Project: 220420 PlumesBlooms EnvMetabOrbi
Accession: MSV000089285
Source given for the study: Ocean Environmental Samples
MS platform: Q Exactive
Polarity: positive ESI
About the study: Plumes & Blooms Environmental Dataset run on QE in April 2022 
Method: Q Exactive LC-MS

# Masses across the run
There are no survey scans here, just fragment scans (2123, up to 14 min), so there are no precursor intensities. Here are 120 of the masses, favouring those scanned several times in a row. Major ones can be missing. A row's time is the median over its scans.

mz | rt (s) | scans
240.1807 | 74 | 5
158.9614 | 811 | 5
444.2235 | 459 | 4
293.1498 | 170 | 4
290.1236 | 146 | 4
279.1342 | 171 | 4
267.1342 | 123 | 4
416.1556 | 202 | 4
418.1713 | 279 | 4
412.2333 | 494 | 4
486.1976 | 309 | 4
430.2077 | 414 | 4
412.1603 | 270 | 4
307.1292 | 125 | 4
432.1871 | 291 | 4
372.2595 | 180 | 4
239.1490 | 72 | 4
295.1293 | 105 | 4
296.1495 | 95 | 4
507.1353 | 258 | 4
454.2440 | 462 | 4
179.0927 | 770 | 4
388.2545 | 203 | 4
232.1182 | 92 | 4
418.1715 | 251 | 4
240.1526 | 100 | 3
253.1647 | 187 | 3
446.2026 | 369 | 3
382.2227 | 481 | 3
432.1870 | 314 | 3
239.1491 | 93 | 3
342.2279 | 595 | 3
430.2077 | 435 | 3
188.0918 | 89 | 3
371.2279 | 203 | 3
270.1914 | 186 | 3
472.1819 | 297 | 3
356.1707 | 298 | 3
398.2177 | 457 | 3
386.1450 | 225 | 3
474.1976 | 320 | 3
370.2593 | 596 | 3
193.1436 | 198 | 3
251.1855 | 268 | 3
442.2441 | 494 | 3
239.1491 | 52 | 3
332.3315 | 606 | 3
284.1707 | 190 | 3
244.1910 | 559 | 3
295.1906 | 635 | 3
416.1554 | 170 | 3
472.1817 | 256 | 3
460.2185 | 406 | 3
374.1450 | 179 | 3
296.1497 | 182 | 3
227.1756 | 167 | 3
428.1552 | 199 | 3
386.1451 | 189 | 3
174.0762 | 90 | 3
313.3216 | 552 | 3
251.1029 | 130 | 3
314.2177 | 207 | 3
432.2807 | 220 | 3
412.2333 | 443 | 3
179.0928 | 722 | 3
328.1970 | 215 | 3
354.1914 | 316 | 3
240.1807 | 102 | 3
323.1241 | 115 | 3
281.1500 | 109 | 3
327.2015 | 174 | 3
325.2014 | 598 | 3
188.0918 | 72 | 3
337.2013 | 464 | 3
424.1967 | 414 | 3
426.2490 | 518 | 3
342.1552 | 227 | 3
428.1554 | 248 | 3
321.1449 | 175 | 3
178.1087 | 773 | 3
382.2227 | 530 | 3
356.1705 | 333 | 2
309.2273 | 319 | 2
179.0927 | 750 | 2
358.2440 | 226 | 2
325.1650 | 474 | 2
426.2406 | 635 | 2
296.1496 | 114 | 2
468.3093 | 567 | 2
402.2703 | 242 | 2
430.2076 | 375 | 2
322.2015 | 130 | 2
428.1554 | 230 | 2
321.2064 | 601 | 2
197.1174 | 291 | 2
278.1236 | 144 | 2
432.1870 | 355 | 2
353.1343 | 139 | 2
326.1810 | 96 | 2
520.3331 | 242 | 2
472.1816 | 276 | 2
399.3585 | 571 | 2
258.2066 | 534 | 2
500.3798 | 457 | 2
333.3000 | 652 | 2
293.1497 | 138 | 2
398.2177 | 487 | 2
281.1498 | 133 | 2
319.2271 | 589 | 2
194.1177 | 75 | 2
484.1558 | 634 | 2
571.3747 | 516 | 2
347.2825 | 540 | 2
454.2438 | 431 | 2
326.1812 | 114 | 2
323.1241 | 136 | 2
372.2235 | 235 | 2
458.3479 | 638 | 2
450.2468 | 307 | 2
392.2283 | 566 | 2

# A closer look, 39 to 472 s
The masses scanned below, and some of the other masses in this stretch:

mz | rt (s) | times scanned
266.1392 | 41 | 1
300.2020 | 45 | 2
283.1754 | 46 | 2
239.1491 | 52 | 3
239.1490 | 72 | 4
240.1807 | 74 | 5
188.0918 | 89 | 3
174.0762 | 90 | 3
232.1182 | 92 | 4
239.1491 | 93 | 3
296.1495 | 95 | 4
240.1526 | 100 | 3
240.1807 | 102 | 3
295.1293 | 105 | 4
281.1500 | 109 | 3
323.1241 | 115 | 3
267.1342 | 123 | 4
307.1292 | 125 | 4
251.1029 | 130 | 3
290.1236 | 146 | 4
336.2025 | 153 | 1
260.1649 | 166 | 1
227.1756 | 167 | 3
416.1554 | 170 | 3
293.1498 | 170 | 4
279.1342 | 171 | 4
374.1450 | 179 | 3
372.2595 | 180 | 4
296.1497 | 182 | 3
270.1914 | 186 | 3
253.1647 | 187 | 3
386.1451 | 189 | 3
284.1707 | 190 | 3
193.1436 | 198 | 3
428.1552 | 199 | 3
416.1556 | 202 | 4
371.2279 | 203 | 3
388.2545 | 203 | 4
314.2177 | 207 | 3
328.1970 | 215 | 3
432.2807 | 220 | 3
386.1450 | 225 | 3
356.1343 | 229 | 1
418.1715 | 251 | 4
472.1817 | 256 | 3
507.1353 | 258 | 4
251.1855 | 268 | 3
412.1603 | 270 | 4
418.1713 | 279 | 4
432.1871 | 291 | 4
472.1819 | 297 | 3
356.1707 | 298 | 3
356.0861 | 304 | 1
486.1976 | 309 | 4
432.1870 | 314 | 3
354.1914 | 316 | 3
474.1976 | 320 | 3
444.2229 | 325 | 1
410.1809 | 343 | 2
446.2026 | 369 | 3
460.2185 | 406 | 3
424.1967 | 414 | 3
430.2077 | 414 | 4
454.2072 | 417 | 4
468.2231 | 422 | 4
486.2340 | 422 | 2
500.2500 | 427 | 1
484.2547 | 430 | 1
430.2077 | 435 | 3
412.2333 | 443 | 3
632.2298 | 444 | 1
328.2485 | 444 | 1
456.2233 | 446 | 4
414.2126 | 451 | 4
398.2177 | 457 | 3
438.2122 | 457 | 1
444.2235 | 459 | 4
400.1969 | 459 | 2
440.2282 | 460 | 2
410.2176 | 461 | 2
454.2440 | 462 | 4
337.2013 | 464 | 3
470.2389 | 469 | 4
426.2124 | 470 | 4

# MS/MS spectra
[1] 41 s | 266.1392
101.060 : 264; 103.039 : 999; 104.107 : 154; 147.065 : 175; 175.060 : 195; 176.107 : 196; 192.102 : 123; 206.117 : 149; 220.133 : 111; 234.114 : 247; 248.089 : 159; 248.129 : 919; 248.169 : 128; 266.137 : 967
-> Composition C14H20NO4+; not identified further. (p = 0.99).
Annotated peaks:
- 266.137 C14H20NO4+ precursor
- 248.129 C14H18NO3+
- 234.114 C13H16NO3+
- 220.133 C13H18NO2+
- 206.117 C12H16NO2+
- 192.102 C11H14NO2+
- 176.107 C11H14NO+
- 147.065 C6H11O4+
- 104.107 C5H14NO+
- 103.039 C4H7O3+
- 101.060 C5H9O2+

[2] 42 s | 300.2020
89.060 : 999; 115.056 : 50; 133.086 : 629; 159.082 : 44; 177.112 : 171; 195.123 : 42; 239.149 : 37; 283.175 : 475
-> Best structure, with high confidence: Hexaethylene glycol, OCCOCCOCCOCCOCCOCCO (C12H26O7, [M+NH4]+). (p = 0.95). Class: Organooxygen compounds.
Annotated peaks:
- 283.175 C12H27O7+
- 195.123 C8H19O5+ (*OCCOCCOCCOCCO)
- 133.086 C6H13O3+ (*CCOCCOCCO)
- 89.060 C4H9O2+ (*CCOCCO)
Structure candidates for C12H26O7 [M+NH4]+, most likely first:
- Hexaethylene glycol, OCCOCCOCCOCCOCCOCCO 95%
- something else 5%

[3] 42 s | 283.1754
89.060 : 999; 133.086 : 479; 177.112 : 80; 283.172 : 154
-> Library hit: Hexaethylene glycol; C12H26O7; [M+H]+; OCCOCCOCCOCCOCCOCCO.
Annotated peaks:
- 177.112 C8H17O4+ (*CCOCCOCCOCCO)
- 133.086 C6H13O3+ (*CCOCCOCCO)
- 89.060 C4H9O2+ (*CCOCCO)

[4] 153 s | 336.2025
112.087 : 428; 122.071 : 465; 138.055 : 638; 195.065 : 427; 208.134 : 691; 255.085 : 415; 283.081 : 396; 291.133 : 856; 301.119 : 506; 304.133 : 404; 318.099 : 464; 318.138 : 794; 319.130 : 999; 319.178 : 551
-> By mass alone: 122.071 C6H8N3+, 112.087 C5H10N3+. Formula: undetermined. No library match.

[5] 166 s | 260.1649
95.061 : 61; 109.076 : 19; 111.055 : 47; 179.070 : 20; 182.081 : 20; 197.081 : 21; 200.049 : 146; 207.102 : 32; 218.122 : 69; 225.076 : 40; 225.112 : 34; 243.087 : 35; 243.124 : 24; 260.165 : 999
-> By mass alone: 109.076 C6H9N2+, 95.061 C5H7N2+. Formula: undetermined. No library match.

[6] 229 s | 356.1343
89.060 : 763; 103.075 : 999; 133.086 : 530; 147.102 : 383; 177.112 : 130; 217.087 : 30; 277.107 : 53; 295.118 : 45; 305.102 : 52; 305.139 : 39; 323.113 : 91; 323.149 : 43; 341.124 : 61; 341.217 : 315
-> Best ion formula, uncertain: C16H22NO8+. (p = 0.75).
Annotated peaks:
- 295.118 C15H19O6+
- 277.107 C15H17O5+
- 177.112 C8H17O4+
- 147.102 C7H15O3+
- 133.086 C6H13O3+
- 103.075 C5H11O2+
- 89.060 C4H9O2+

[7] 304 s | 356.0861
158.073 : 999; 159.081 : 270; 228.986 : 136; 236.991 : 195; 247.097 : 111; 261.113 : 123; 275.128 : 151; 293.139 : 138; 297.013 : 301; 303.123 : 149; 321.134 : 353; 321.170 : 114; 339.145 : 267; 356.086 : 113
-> Neutral losses: C3H9N to 297.013. Formula: undetermined. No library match.

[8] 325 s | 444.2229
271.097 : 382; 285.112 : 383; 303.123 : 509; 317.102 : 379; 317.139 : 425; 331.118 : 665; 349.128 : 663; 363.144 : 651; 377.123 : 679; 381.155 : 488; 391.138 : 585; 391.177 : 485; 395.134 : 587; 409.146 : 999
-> C21H34NO9+; most likely C21H30O9 as [M+NH4]+. No structure assigned. Some main peaks are unassigned, so the spectrum may be mixed.

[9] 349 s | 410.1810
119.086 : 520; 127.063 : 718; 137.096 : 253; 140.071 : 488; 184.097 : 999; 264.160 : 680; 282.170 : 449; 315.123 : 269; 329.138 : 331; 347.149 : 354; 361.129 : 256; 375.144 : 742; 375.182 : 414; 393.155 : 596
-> Composition C20H28NO8+; not identified further. (p = 0.99).
Annotated peaks:
- 393.155 C20H25O8+
- 375.144 C20H23O7+
- 361.129 C19H21O7+
- 347.149 C19H23O6+
- 329.138 C19H21O5+
- 315.123 C18H19O5+
- 282.170 C15H24NO4+
- 264.160 C15H22NO3+
- 184.097 C9H14NO3+
- 137.096 C9H13O+
- 119.086 C9H11+

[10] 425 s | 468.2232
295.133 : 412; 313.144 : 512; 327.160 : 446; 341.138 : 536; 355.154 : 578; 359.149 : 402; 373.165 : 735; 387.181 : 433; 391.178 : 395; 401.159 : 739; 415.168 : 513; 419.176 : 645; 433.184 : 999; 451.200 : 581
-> C23H34NO9+; most likely C23H30O9 as [M+NH4]+. No structure assigned. (p = 0.97).
Annotated peaks:
- 401.159 C22H25O7+
- 387.181 C22H27O6+
- 373.165 C21H25O6+
- 359.149 C20H23O6+
- 355.154 C21H23O5+
- 341.138 C20H21O5+
- 327.160 C20H23O4+

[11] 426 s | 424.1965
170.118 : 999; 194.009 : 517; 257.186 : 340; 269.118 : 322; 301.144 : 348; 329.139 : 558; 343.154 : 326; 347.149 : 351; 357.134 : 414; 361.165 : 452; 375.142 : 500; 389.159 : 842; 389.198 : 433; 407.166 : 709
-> Best ion formula, uncertain: C21H30NO8+. (p = 0.53).
Annotated peaks:
- 389.159 C21H25O7+
- 361.165 C20H25O6+
- 357.134 C20H21O6+
- 347.149 C19H23O6+
- 343.154 C20H23O5+
- 329.139 C19H21O5+
- 301.144 C18H21O4+
- 170.118 C9H16NO2+

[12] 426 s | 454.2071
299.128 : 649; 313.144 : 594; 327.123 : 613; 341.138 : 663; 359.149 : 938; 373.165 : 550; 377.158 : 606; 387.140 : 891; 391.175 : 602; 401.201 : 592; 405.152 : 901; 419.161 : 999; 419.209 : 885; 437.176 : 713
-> C22H32NO9+; most likely C22H28O9 as [M+NH4]+. No structure assigned. (p = 0.97).
Annotated peaks:
- 391.175 C21H27O7+
- 373.165 C21H25O6+
- 359.149 C20H23O6+
- 341.138 C20H21O5+
- 327.123 C19H19O5+
- 313.144 C19H21O4+

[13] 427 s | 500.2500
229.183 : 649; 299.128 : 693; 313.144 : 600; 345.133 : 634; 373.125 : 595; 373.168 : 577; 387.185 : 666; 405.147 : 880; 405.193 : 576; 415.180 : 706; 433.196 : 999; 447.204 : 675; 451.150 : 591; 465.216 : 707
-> Best ion formula, uncertain: C24H38NO10+. Another ion of the same compound would help confirm this.

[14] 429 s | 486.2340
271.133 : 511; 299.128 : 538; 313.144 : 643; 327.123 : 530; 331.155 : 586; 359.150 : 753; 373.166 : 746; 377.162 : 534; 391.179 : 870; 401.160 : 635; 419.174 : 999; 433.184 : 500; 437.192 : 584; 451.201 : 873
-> C23H36NO10+; most likely C23H32O10 as [M+NH4]+. No structure assigned.

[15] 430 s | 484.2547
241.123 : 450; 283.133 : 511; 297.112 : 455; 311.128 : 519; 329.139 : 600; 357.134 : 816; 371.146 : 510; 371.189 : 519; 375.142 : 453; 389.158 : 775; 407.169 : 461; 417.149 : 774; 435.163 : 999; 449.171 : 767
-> Composition C24H38NO9+; not identified further.

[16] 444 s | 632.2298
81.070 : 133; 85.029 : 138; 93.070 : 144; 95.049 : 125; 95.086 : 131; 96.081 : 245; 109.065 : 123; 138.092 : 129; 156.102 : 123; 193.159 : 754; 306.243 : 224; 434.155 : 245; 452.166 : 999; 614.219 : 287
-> Neutral losses: H2O to 614.219, C6H12O6 to 452.166. By mass alone: 156.102 C8H14NO2+, 138.092 C8H12NO+, 109.065 C7H9O+, 96.081 C6H10N+, 95.086 C7H11+, 95.049 C6H7O+, 93.070 C7H9+, 85.029 C4H5O2+, 81.070 C6H9+. Formula candidates: C38H34NO8+ 0.30. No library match.

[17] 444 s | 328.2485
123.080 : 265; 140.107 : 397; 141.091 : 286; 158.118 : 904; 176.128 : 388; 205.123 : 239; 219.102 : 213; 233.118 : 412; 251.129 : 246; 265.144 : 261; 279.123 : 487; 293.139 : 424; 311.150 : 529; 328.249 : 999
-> Composition C18H34NO4+; not identified further. This scan alone may not settle the call.

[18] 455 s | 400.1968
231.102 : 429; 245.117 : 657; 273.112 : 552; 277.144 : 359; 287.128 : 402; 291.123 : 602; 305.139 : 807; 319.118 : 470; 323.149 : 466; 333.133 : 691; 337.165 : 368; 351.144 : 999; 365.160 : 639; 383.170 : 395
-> C19H30NO8+; most likely C19H26O8 as [M+NH4]+. No structure assigned. (p = 0.98).
Annotated peaks:
- 383.170 C19H27O8+
- 365.160 C19H25O7+
- 351.144 C18H23O7+
- 337.165 C18H25O6+
- 333.133 C18H21O6+
- 323.149 C17H23O6+
- 319.118 C17H19O6+
- 305.139 C17H21O5+
- 291.123 C16H19O5+
- 287.128 C17H19O4+
- 277.144 C16H21O4+
- 273.112 C16H17O4+

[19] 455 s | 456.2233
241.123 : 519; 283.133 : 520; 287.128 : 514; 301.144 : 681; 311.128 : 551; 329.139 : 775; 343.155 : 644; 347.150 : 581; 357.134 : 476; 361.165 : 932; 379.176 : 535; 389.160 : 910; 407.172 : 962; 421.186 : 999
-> C22H34NO9+; most likely C22H30O9 as [M+NH4]+. No structure assigned. (p = 0.97).
Annotated peaks:
- 421.186 C22H29O8+
- 389.160 C21H25O7+
- 379.176 C20H27O7+
- 361.165 C20H25O6+
- 357.134 C20H21O6+
- 347.150 C19H23O6+
- 343.155 C20H23O5+
- 329.139 C19H21O5+
- 311.128 C19H19O4+
- 241.123 C16H17O2+

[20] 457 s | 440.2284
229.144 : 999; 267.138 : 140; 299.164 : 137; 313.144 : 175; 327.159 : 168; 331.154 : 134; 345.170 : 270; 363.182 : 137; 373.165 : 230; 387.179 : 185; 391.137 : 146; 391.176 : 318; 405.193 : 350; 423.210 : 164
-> C22H34NO8+; most likely C22H30O8 as [M+NH4]+. No structure assigned. (p = 0.96).
Annotated peaks:
- 391.176 C21H27O7+
- 373.165 C21H25O6+
- 345.170 C20H25O5+
- 331.154 C19H23O5+
- 327.159 C20H23O4+
- 313.144 C19H21O4+
- 299.164 C19H23O3+
- 229.144 C12H21O4+

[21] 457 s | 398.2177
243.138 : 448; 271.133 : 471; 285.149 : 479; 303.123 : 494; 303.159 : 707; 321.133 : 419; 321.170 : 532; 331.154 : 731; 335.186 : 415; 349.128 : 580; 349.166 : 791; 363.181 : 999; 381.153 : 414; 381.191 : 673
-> C20H32NO7+; most likely C20H28O7 as [M+NH4]+. No structure assigned. (p = 0.99).
Annotated peaks:
- 381.191 C20H29O7+
- 363.181 C20H27O6+
- 349.166 C19H25O6+
- 335.186 C19H27O5+
- 331.154 C19H23O5+
- 321.170 C18H25O5+
- 321.133 C17H21O6+
- 303.159 C18H23O4+
- 303.123 C17H19O5+
- 285.149 C18H21O3+
- 271.133 C17H19O3+

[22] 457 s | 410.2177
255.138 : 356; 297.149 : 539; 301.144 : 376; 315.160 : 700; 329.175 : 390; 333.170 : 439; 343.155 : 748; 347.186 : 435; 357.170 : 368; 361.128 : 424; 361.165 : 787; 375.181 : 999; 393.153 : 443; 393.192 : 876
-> C21H32NO7+; most likely C21H28O7 as [M+NH4]+. No structure assigned. (p = 0.99).
Annotated peaks:
- 393.192 C21H29O7+
- 375.181 C21H27O6+
- 361.165 C20H25O6+
- 357.170 C21H25O5+
- 347.186 C20H27O5+
- 343.155 C20H23O5+
- 333.170 C19H25O5+
- 329.175 C20H25O4+
- 315.160 C19H23O4+
- 301.144 C18H21O4+
- 297.149 C19H21O3+

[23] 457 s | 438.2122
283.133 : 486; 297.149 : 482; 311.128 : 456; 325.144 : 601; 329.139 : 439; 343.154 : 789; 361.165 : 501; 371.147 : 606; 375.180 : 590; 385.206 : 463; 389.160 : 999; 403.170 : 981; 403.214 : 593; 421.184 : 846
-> C22H32NO8+; most likely C22H28O8 as [M+NH4]+. No structure assigned. (p = 0.95). Class: Prenol lipids.
Annotated peaks:
- 389.160 C21H25O7+
- 375.180 C21H27O6+
- 361.165 C20H25O6+
- 343.154 C20H23O5+
- 329.139 C19H21O5+
- 325.144 C20H21O4+
- 311.128 C19H19O4+
- 297.149 C19H21O3+

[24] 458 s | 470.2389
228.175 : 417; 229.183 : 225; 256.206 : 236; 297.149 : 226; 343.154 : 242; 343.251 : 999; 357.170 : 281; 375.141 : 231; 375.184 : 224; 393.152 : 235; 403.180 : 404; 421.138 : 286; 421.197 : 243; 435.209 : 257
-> Composition C23H36NO9+; not identified further. (p = 1.00).
Annotated peaks:
- 357.170 C21H25O5+
- 343.154 C20H23O5+
- 256.206 C18H26N+
- 229.183 C16H23N+•
- 228.175 C16H22N+

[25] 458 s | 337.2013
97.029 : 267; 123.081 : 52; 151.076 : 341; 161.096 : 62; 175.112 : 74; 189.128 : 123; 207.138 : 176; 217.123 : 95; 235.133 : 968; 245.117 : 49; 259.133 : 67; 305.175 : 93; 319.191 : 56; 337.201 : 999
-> Composition C19H29O5+; not identified further. (p = 0.99).
Annotated peaks:
- 337.201 C19H29O5+ precursor
- 319.191 C19H27O4+
- 305.175 C18H25O4+
- 259.133 C16H19O3+
- 235.133 C14H19O3+
- 217.123 C14H17O2+
- 207.138 C13H19O2+
- 189.128 C13H17O+
- 175.112 C12H15O+
- 161.096 C11H13O+
- 151.076 C9H11O2+
- 123.081 C8H11O+
- 97.029 C5H5O2+

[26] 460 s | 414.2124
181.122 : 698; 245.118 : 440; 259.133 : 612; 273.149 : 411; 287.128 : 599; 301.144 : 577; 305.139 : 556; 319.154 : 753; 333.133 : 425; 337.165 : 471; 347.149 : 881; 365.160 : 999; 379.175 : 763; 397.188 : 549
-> C20H32NO8+; most likely C20H28O8 as [M+NH4]+. No structure assigned. (p = 0.97).
Annotated peaks:
- 379.175 C20H27O7+
- 365.160 C19H25O7+
- 347.149 C19H23O6+
- 337.165 C18H25O6+
- 333.133 C18H21O6+
- 319.154 C18H23O5+
- 305.139 C17H21O5+
- 301.144 C18H21O4+
- 287.128 C17H19O4+
- 273.149 C17H21O3+
- 181.122 C11H17O2+

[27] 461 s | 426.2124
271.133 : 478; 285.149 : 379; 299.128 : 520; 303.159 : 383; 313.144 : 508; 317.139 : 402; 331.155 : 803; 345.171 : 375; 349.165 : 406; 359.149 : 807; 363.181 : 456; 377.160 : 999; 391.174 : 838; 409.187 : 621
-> C21H32NO8+; most likely C21H28O8 as [M+NH4]+. No structure assigned. (p = 0.96).
Annotated peaks:
- 409.187 C21H29O8+
- 377.160 C20H25O7+
- 363.181 C20H27O6+
- 359.149 C20H23O6+
- 349.165 C19H25O6+
- 345.171 C20H25O5+
- 331.155 C19H23O5+
- 317.139 C18H21O5+
- 313.144 C19H21O4+
- 303.159 C18H23O4+
- 299.128 C18H19O4+
- 285.149 C18H21O3+

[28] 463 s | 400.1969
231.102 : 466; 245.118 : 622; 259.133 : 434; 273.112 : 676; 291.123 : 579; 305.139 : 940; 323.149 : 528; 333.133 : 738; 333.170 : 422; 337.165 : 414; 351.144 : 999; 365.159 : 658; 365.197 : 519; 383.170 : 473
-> C19H30NO8+; most likely C19H26O8 as [M+NH4]+. No structure assigned. (p = 0.98).
Annotated peaks:
- 383.170 C19H27O8+
- 365.159 C19H25O7+
- 351.144 C18H23O7+
- 337.165 C18H25O6+
- 333.133 C18H21O6+
- 323.149 C17H23O6+
- 305.139 C17H21O5+
- 291.123 C16H19O5+
- 273.112 C16H17O4+
- 259.133 C16H19O3+

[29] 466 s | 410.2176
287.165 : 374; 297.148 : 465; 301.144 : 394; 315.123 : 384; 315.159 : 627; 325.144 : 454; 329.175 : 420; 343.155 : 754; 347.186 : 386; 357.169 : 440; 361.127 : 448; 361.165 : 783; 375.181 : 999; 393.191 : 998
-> C21H32NO7+; most likely C21H28O7 as [M+NH4]+. No structure assigned. (p = 0.98).
Annotated peaks:
- 393.191 C21H29O7+
- 375.181 C21H27O6+
- 361.165 C20H25O6+
- 357.169 C21H25O5+
- 347.186 C20H27O5+
- 343.155 C20H23O5+
- 329.175 C20H25O4+
- 325.144 C20H21O4+
- 315.159 C19H23O4+
- 315.123 C18H19O5+
- 301.144 C18H21O4+
- 297.148 C19H21O3+
- 287.165 C18H23O3+

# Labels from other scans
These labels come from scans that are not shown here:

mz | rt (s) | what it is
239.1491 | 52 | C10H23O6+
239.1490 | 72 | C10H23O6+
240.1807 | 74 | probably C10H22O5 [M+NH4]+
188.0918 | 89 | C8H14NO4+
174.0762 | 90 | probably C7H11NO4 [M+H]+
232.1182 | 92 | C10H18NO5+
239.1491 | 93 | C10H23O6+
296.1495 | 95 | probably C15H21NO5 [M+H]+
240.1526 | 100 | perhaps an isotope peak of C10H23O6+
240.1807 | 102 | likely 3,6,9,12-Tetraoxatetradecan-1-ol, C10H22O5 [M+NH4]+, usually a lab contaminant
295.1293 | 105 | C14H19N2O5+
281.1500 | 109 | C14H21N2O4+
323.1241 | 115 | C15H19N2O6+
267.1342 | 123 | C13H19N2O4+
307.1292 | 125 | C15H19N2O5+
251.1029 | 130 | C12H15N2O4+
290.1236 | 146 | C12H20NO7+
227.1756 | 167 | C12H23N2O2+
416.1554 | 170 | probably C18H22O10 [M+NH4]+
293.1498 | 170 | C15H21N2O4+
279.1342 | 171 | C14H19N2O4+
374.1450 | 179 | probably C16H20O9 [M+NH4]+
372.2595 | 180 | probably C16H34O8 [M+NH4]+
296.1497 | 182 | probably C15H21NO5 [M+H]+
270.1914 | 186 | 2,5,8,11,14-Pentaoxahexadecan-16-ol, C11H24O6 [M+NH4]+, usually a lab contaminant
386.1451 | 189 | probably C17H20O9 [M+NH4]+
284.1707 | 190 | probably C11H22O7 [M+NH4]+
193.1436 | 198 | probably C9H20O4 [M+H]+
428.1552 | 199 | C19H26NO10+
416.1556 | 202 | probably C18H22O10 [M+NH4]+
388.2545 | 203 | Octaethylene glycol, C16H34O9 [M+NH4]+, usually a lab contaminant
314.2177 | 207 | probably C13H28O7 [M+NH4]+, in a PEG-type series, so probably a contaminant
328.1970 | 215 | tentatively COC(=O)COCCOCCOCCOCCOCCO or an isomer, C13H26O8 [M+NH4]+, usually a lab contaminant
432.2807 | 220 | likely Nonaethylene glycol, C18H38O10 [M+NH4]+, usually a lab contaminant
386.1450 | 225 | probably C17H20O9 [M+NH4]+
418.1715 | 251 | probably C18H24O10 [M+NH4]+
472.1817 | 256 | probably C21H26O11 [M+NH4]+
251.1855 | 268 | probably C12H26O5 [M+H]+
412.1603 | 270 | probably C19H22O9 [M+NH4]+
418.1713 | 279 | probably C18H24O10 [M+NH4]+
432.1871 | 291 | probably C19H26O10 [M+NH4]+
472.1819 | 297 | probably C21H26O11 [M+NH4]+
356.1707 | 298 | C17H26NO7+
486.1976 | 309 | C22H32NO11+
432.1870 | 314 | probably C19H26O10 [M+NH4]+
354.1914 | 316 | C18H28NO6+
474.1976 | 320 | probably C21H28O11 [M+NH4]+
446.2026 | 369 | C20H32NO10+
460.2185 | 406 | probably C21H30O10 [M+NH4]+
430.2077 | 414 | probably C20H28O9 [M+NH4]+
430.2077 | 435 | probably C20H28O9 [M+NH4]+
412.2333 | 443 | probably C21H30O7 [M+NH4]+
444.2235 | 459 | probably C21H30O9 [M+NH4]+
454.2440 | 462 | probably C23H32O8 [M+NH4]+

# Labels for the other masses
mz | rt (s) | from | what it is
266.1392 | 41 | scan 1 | C14H20NO4+
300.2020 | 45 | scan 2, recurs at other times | Hexaethylene glycol, C12H26O7 [M+NH4]+, usually a lab contaminant (perhaps background, or a peak's tail)
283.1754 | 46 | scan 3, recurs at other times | putatively Hexaethylene glycol, C12H26O7 [M+H]+, usually a lab contaminant (perhaps background, or a peak's tail)
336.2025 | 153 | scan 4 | unknown
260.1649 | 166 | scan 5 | unknown
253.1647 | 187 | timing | probably [M+H]+ of the molecule that gives 270.1914 (2,5,8,11,14-Pentaoxahexadecan-16-ol), usually a lab contaminant
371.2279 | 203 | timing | probably [M+H]+ of the molecule that gives 388.2545 (Octaethylene glycol), usually a lab contaminant
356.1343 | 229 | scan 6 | tentatively C16H22NO8+
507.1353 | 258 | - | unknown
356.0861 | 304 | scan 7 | unknown
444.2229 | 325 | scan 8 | probably C21H30O9 [M+NH4]+ (the spectrum may be mixed)
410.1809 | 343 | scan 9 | C20H28NO8+
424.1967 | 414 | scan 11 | tentatively C21H30NO8+
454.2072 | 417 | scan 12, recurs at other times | probably C22H28O9 [M+NH4]+ (perhaps background, or a peak's tail)
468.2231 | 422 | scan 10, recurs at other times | probably C23H30O9 [M+NH4]+ (perhaps background, or a peak's tail)
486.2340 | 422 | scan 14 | probably C23H32O10 [M+NH4]+
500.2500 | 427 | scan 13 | tentatively C24H38NO10+
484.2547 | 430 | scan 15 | probably C24H38NO9+
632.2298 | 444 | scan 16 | unknown
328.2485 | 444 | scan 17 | probably C18H34NO4+
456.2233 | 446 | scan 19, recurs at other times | probably C22H30O9 [M+NH4]+ (perhaps background, or a peak's tail)
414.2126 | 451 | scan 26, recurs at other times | probably C20H28O8 [M+NH4]+ (perhaps background, or a peak's tail)
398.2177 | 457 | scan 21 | probably C20H28O7 [M+NH4]+
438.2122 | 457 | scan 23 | probably C22H28O8 [M+NH4]+
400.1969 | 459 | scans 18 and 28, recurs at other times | probably C19H26O8 [M+NH4]+ (perhaps background, or a peak's tail)
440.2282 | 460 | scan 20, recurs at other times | probably C22H30O8 [M+NH4]+ (perhaps background, or a peak's tail)
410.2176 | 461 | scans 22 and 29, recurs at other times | probably C21H28O7 [M+NH4]+ (perhaps background, or a peak's tail)
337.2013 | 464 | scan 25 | C19H29O5+
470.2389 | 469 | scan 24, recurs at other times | C23H36NO9+ (perhaps background, or a peak's tail)
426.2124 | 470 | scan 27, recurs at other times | probably C21H28O8 [M+NH4]+ (perhaps background, or a peak's tail)

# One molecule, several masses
- At 186 s, 2 masses probably come from one molecule, 2,5,8,11,14-Pentaoxahexadecan-16-ol (C11H24O6), usually a lab contaminant: 270.1914 [M+NH4]+ and 253.1647 [M+H]+.
- At 203 s, 2 masses probably come from one molecule, Octaethylene glycol (C16H34O9), usually a lab contaminant: 388.2545 [M+NH4]+ and 371.2279 [M+H]+.